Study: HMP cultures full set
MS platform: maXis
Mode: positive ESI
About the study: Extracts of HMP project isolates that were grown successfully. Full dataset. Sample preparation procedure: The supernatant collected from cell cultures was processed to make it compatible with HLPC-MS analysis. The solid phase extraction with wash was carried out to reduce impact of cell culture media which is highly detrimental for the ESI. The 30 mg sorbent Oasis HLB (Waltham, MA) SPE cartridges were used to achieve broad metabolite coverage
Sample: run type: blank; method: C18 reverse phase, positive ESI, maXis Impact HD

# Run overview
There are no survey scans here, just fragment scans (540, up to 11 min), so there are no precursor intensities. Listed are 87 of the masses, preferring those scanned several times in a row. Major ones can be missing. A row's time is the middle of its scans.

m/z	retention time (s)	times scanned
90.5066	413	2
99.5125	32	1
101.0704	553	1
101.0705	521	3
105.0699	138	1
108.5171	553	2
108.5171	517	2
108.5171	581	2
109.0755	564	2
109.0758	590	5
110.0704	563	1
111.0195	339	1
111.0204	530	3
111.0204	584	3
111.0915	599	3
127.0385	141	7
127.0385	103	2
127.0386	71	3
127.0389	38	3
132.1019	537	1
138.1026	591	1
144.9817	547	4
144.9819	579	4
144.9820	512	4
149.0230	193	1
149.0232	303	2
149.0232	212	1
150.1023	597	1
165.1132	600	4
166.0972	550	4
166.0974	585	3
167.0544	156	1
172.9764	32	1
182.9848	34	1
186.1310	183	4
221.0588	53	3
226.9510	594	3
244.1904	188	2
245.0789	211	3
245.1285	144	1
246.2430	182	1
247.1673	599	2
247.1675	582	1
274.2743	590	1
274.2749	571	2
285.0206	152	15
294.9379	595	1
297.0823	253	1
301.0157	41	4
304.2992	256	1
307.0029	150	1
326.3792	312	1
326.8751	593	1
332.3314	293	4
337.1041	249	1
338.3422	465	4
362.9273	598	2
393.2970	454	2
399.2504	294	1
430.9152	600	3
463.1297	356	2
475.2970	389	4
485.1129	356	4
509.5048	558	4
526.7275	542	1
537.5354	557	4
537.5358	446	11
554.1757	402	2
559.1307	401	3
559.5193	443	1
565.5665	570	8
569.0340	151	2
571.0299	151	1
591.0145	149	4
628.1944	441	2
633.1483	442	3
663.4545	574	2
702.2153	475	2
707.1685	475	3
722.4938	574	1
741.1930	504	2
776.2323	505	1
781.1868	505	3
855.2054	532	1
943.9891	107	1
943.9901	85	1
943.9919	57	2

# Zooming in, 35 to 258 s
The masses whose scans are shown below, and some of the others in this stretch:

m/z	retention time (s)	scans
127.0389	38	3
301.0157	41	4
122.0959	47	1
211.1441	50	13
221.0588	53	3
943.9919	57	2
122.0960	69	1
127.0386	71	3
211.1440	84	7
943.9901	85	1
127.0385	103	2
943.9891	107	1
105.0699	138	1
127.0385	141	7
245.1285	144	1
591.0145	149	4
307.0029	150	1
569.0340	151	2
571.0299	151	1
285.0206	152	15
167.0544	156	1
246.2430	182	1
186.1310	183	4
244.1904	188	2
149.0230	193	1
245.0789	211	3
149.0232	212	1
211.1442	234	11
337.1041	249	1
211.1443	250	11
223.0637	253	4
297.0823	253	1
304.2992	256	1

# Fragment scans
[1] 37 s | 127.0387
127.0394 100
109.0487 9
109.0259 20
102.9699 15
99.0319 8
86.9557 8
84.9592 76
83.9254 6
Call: Reads as inorganic or metal-containing ion.

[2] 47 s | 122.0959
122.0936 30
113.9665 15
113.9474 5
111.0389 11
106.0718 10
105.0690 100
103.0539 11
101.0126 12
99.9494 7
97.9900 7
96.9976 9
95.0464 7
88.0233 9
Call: Composition C8H12N+; not identified further. This scan alone may not settle the call.
Fragment ions:
105.0690 C8H9+ (loss of NH3)

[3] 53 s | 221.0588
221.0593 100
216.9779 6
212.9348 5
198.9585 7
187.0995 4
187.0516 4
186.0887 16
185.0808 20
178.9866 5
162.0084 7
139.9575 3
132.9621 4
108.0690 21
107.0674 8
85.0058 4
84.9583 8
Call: Composition C10H10ClN4+; not identified further. This scan alone may not settle the call.

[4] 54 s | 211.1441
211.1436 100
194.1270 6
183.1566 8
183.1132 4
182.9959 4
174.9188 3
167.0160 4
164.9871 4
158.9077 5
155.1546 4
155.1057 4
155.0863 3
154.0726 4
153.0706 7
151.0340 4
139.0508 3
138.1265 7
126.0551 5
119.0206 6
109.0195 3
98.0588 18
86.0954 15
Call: C11H19N2O2+; most likely C11H18N2O2 as [M+H]+. No structure assigned.

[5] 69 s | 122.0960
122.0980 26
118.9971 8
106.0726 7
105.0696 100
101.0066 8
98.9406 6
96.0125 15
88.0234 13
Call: Composition C8H12N+; not identified further. This scan alone may not settle the call.
Fragment ions:
105.0696 C8H9+ (loss of NH3)

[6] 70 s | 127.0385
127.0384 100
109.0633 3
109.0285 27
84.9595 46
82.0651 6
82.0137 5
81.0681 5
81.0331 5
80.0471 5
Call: Composition C6H7O3+; not identified further.

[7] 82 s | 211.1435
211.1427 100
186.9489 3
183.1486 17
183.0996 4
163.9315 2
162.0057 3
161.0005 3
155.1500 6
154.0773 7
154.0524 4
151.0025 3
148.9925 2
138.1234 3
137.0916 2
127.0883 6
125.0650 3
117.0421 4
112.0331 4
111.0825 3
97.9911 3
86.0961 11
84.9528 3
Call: C11H19N2O2+; most likely C11H18N2O2 as [M+H]+. No structure assigned.

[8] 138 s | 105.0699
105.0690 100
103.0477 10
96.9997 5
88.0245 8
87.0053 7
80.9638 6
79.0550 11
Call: Composition C8H9+; not identified further. This scan alone may not settle the call.

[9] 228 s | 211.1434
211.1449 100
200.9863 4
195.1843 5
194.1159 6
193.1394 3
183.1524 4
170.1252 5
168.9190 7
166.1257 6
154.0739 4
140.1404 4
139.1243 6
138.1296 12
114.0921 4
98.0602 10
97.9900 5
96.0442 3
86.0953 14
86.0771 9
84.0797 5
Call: Composition C11H19N2O2+; not identified further.

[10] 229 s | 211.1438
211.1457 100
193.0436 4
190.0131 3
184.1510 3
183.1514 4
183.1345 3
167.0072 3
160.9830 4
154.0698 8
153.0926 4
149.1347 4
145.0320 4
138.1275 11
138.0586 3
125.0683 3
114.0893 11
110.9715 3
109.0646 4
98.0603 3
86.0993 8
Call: By mass alone: 138.1275 C9H16N+, 98.0603 C5H8NO+.

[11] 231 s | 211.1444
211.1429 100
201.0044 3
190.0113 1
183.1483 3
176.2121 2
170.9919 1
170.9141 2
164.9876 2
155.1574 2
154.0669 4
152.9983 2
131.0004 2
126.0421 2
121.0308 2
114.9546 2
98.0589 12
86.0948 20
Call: Composition C11H19N2O2+; not identified further.

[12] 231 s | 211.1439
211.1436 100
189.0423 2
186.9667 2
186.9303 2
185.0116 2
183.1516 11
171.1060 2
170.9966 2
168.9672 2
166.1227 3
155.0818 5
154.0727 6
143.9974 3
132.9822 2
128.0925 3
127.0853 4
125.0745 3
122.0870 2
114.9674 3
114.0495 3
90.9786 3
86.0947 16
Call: C11H19N2O2+; most likely C11H18N2O2 as [M+H]+. No structure assigned.

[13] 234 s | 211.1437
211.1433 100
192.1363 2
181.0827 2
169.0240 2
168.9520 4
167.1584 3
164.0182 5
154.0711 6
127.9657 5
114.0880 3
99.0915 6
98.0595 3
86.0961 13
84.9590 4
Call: C11H19N2O2+; most likely C11H18N2O2 as [M+H]+. No structure assigned.

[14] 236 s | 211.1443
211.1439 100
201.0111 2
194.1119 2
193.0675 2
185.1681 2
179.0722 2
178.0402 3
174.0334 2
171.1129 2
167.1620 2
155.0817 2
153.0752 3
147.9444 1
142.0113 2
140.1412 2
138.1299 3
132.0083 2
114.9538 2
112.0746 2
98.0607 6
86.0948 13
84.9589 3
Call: C11H19N2O2+; most likely C11H18N2O2 as [M+H]+. No structure assigned.

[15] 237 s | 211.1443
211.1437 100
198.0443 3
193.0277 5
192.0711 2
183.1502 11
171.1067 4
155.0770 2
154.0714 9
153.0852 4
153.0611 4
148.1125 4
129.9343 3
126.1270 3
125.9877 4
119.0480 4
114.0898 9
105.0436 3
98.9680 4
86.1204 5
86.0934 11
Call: Composition C11H19N2O2+; not identified further.

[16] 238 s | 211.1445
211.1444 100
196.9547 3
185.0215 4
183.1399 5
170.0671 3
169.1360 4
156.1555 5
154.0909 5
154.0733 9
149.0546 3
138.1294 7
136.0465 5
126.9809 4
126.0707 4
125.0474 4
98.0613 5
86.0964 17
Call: Tentative composition C11H19N2O2+.

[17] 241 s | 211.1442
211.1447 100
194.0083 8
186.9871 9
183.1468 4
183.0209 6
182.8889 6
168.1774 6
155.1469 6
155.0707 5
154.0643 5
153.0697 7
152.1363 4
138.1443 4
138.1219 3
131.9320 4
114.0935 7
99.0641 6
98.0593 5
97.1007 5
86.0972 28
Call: C11H19N2O2+; most likely C11H18N2O2 as [M+H]+. No structure assigned.

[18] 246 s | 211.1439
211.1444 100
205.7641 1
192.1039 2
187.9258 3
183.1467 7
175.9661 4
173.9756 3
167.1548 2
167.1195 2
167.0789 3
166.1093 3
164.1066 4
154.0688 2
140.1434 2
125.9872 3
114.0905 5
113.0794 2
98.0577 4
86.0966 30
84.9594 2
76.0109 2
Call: C11H19N2O2+; most likely C11H18N2O2 as [M+H]+. No structure assigned. Likely class: Carboxylic acids and derivatives.
Candidates for C11H18N2O2 [M+H]+, with the chance of each:
Cyclo(proline-leucine), CC(C)CC1NC(=O)C2CCCN2C1=O (17%)
CCCCC1NC(=O)C2CCCN2C1=O (5%)
not listed (78%)
Fragment ions:
211.1444 C11H19N2O2+ precursor
167.1548 C10H19N2+ (loss of CO2)
164.1066 C10H14NO+ (loss of CH5NO)
140.1434 C9H18N+ (loss of C2HNO2)
114.0905 C6H12NO+ (loss of C5H7NO)
86.0966 C5H12N+

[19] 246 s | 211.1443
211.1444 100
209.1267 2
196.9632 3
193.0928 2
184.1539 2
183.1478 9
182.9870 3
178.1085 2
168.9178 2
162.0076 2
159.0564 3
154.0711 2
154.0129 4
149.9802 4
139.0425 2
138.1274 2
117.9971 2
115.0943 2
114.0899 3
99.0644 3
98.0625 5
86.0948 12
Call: Composition C11H19N2O2+; not identified further.

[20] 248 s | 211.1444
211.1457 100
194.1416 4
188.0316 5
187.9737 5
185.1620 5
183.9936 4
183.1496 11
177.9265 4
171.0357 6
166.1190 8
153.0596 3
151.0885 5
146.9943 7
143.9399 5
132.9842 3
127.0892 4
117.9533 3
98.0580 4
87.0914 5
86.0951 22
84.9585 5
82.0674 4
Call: Neutral losses: CO to 183.1496. By mass alone: 87.0914 C4H11N2+, 86.0951 C5H12N+. Commonly read as 86.0951 (leucine or isoleucine immonium), though other structures fit.

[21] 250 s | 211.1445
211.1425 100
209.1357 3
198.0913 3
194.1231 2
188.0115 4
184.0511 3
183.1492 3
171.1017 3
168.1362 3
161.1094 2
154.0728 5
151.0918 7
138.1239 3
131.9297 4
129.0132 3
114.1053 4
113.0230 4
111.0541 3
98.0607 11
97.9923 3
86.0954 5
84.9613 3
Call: [M+H]+ of C11H18N2O2; a weak lead is Cyclo(proline-leucine), CC(C)CC1NC(=O)C2CCCN2C1=O or something close to it.

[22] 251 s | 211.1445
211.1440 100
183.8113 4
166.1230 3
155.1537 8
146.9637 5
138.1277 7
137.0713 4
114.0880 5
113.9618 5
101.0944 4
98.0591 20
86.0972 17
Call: [M+H]+ of C11H18N2O2; a weak lead is Cyclo(proline-leucine), CC(C)CC1NC(=O)C2CCCN2C1=O or something close to it. Likely class: Carboxylic acids and derivatives.
Candidates for C11H18N2O2 [M+H]+, with the chance of each:
Cyclo(proline-leucine), CC(C)CC1NC(=O)C2CCCN2C1=O (47%)
CCCCC1NC(=O)C2CCCN2C1=O (17%)
not listed (36%)
Fragment ions:
211.1440 C11H19N2O2+ precursor
166.1230 C10H16NO+ (loss of CH3NO)
155.1537 C9H19N2+ (loss of C2O2)
138.1277 C9H16N+ (loss of C2H3NO2)
137.0713 C7H9N2O+ (loss of C4H10O)
98.0591 C5H8NO+
86.0972 C5H12N+

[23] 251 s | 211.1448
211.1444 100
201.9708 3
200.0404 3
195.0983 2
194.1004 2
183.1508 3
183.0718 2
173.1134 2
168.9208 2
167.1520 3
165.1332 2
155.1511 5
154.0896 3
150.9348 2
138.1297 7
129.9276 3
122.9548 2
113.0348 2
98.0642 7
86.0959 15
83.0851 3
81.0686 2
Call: Tentative composition C11H19N2O2+.

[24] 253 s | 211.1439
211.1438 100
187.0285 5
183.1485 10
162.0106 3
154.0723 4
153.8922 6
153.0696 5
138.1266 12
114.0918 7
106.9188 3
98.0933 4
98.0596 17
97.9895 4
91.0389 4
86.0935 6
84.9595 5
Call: [M+H]+ of C11H18N2O2; a weak lead is Cyclo(proline-leucine), CC(C)CC1NC(=O)C2CCCN2C1=O or something close to it. Likely class: Carboxylic acids and derivatives.
Candidates for C11H18N2O2 [M+H]+, with the chance of each:
Cyclo(proline-leucine), CC(C)CC1NC(=O)C2CCCN2C1=O (44%)
CCCCC1NC(=O)C2CCCN2C1=O (8%)
not listed (48%)
Fragment ions:
211.1438 C11H19N2O2+ precursor
183.1485 C10H19N2O+ (loss of CO)
154.0723 C7H10N2O2+•
138.1266 C9H16N+ (loss of C2H3NO2)
114.0918 C6H12NO+ (loss of C5H7NO)
98.0596 C5H8NO+

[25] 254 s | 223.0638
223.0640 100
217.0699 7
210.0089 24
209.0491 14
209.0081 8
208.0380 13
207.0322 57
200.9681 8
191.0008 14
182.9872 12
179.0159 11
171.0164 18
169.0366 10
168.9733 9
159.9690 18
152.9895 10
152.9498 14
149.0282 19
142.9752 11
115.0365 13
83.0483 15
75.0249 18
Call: Tentative composition C9H19S3+.

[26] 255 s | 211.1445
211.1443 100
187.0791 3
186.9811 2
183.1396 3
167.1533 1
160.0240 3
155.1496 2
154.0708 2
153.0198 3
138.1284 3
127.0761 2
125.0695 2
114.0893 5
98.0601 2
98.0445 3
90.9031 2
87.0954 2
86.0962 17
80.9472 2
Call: Tentative composition C11H19N2O2+.

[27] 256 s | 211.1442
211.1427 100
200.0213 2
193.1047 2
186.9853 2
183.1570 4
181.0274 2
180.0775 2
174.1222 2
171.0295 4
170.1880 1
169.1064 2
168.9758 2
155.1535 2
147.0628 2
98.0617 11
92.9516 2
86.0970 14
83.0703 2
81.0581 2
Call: C11H19N2O2+; most likely C11H18N2O2 as [M+H]+. No structure assigned.

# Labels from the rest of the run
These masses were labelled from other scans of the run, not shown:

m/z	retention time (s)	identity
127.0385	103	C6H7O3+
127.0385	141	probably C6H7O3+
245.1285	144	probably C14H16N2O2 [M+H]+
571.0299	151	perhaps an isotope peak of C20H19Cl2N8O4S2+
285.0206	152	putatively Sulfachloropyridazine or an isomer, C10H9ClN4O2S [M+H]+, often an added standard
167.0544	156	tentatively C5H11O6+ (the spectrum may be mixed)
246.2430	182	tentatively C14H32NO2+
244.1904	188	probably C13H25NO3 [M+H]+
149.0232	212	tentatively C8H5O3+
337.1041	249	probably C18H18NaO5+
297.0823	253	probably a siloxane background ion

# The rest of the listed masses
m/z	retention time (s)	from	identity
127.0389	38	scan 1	probably an inorganic or metal-containing ion
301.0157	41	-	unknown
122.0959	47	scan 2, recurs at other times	probably C8H12N+ (perhaps background, or a peak's tail)
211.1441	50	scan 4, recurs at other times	probably C11H18N2O2 [M+H]+ (perhaps background, or a peak's tail)
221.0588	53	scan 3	probably C10H10ClN4+
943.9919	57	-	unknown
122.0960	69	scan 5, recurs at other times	probably C8H12N+ (perhaps background, or a peak's tail)
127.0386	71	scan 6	probably C6H7O3+
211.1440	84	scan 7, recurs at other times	probably C11H18N2O2 [M+H]+ (perhaps background, or a peak's tail)
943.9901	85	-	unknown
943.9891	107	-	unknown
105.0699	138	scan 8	probably C8H9+
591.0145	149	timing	probably [2M+Na]+ of the molecule that gives 285.0206 (putatively Sulfachloropyridazine or an isomer), often an added standard
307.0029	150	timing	probably [M+Na]+ of the molecule that gives 285.0206 (putatively Sulfachloropyridazine or an isomer), often an added standard
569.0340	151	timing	probably [2M+H]+ of the molecule that gives 285.0206 (putatively Sulfachloropyridazine or an isomer), often an added standard
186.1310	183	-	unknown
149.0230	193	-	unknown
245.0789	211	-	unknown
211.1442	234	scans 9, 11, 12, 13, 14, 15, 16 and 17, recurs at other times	probably C11H18N2O2 [M+H]+ (perhaps background, or a peak's tail)
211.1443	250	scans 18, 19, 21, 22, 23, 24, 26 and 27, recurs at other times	tentatively Cyclo(proline-leucine) or an isomer, C11H18N2O2 [M+H]+ (perhaps background, or a peak's tail)
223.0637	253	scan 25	tentatively C9H19S3+
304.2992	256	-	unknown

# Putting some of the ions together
- At 152 s, 4 masses probably come from one molecule, putatively Sulfachloropyridazine or an isomer (C10H9ClN4O2S), often an added standard: 285.0206 [M+H]+, 307.0029 [M+Na]+, 569.0340 [2M+H]+ and 591.0145 [2M+Na]+.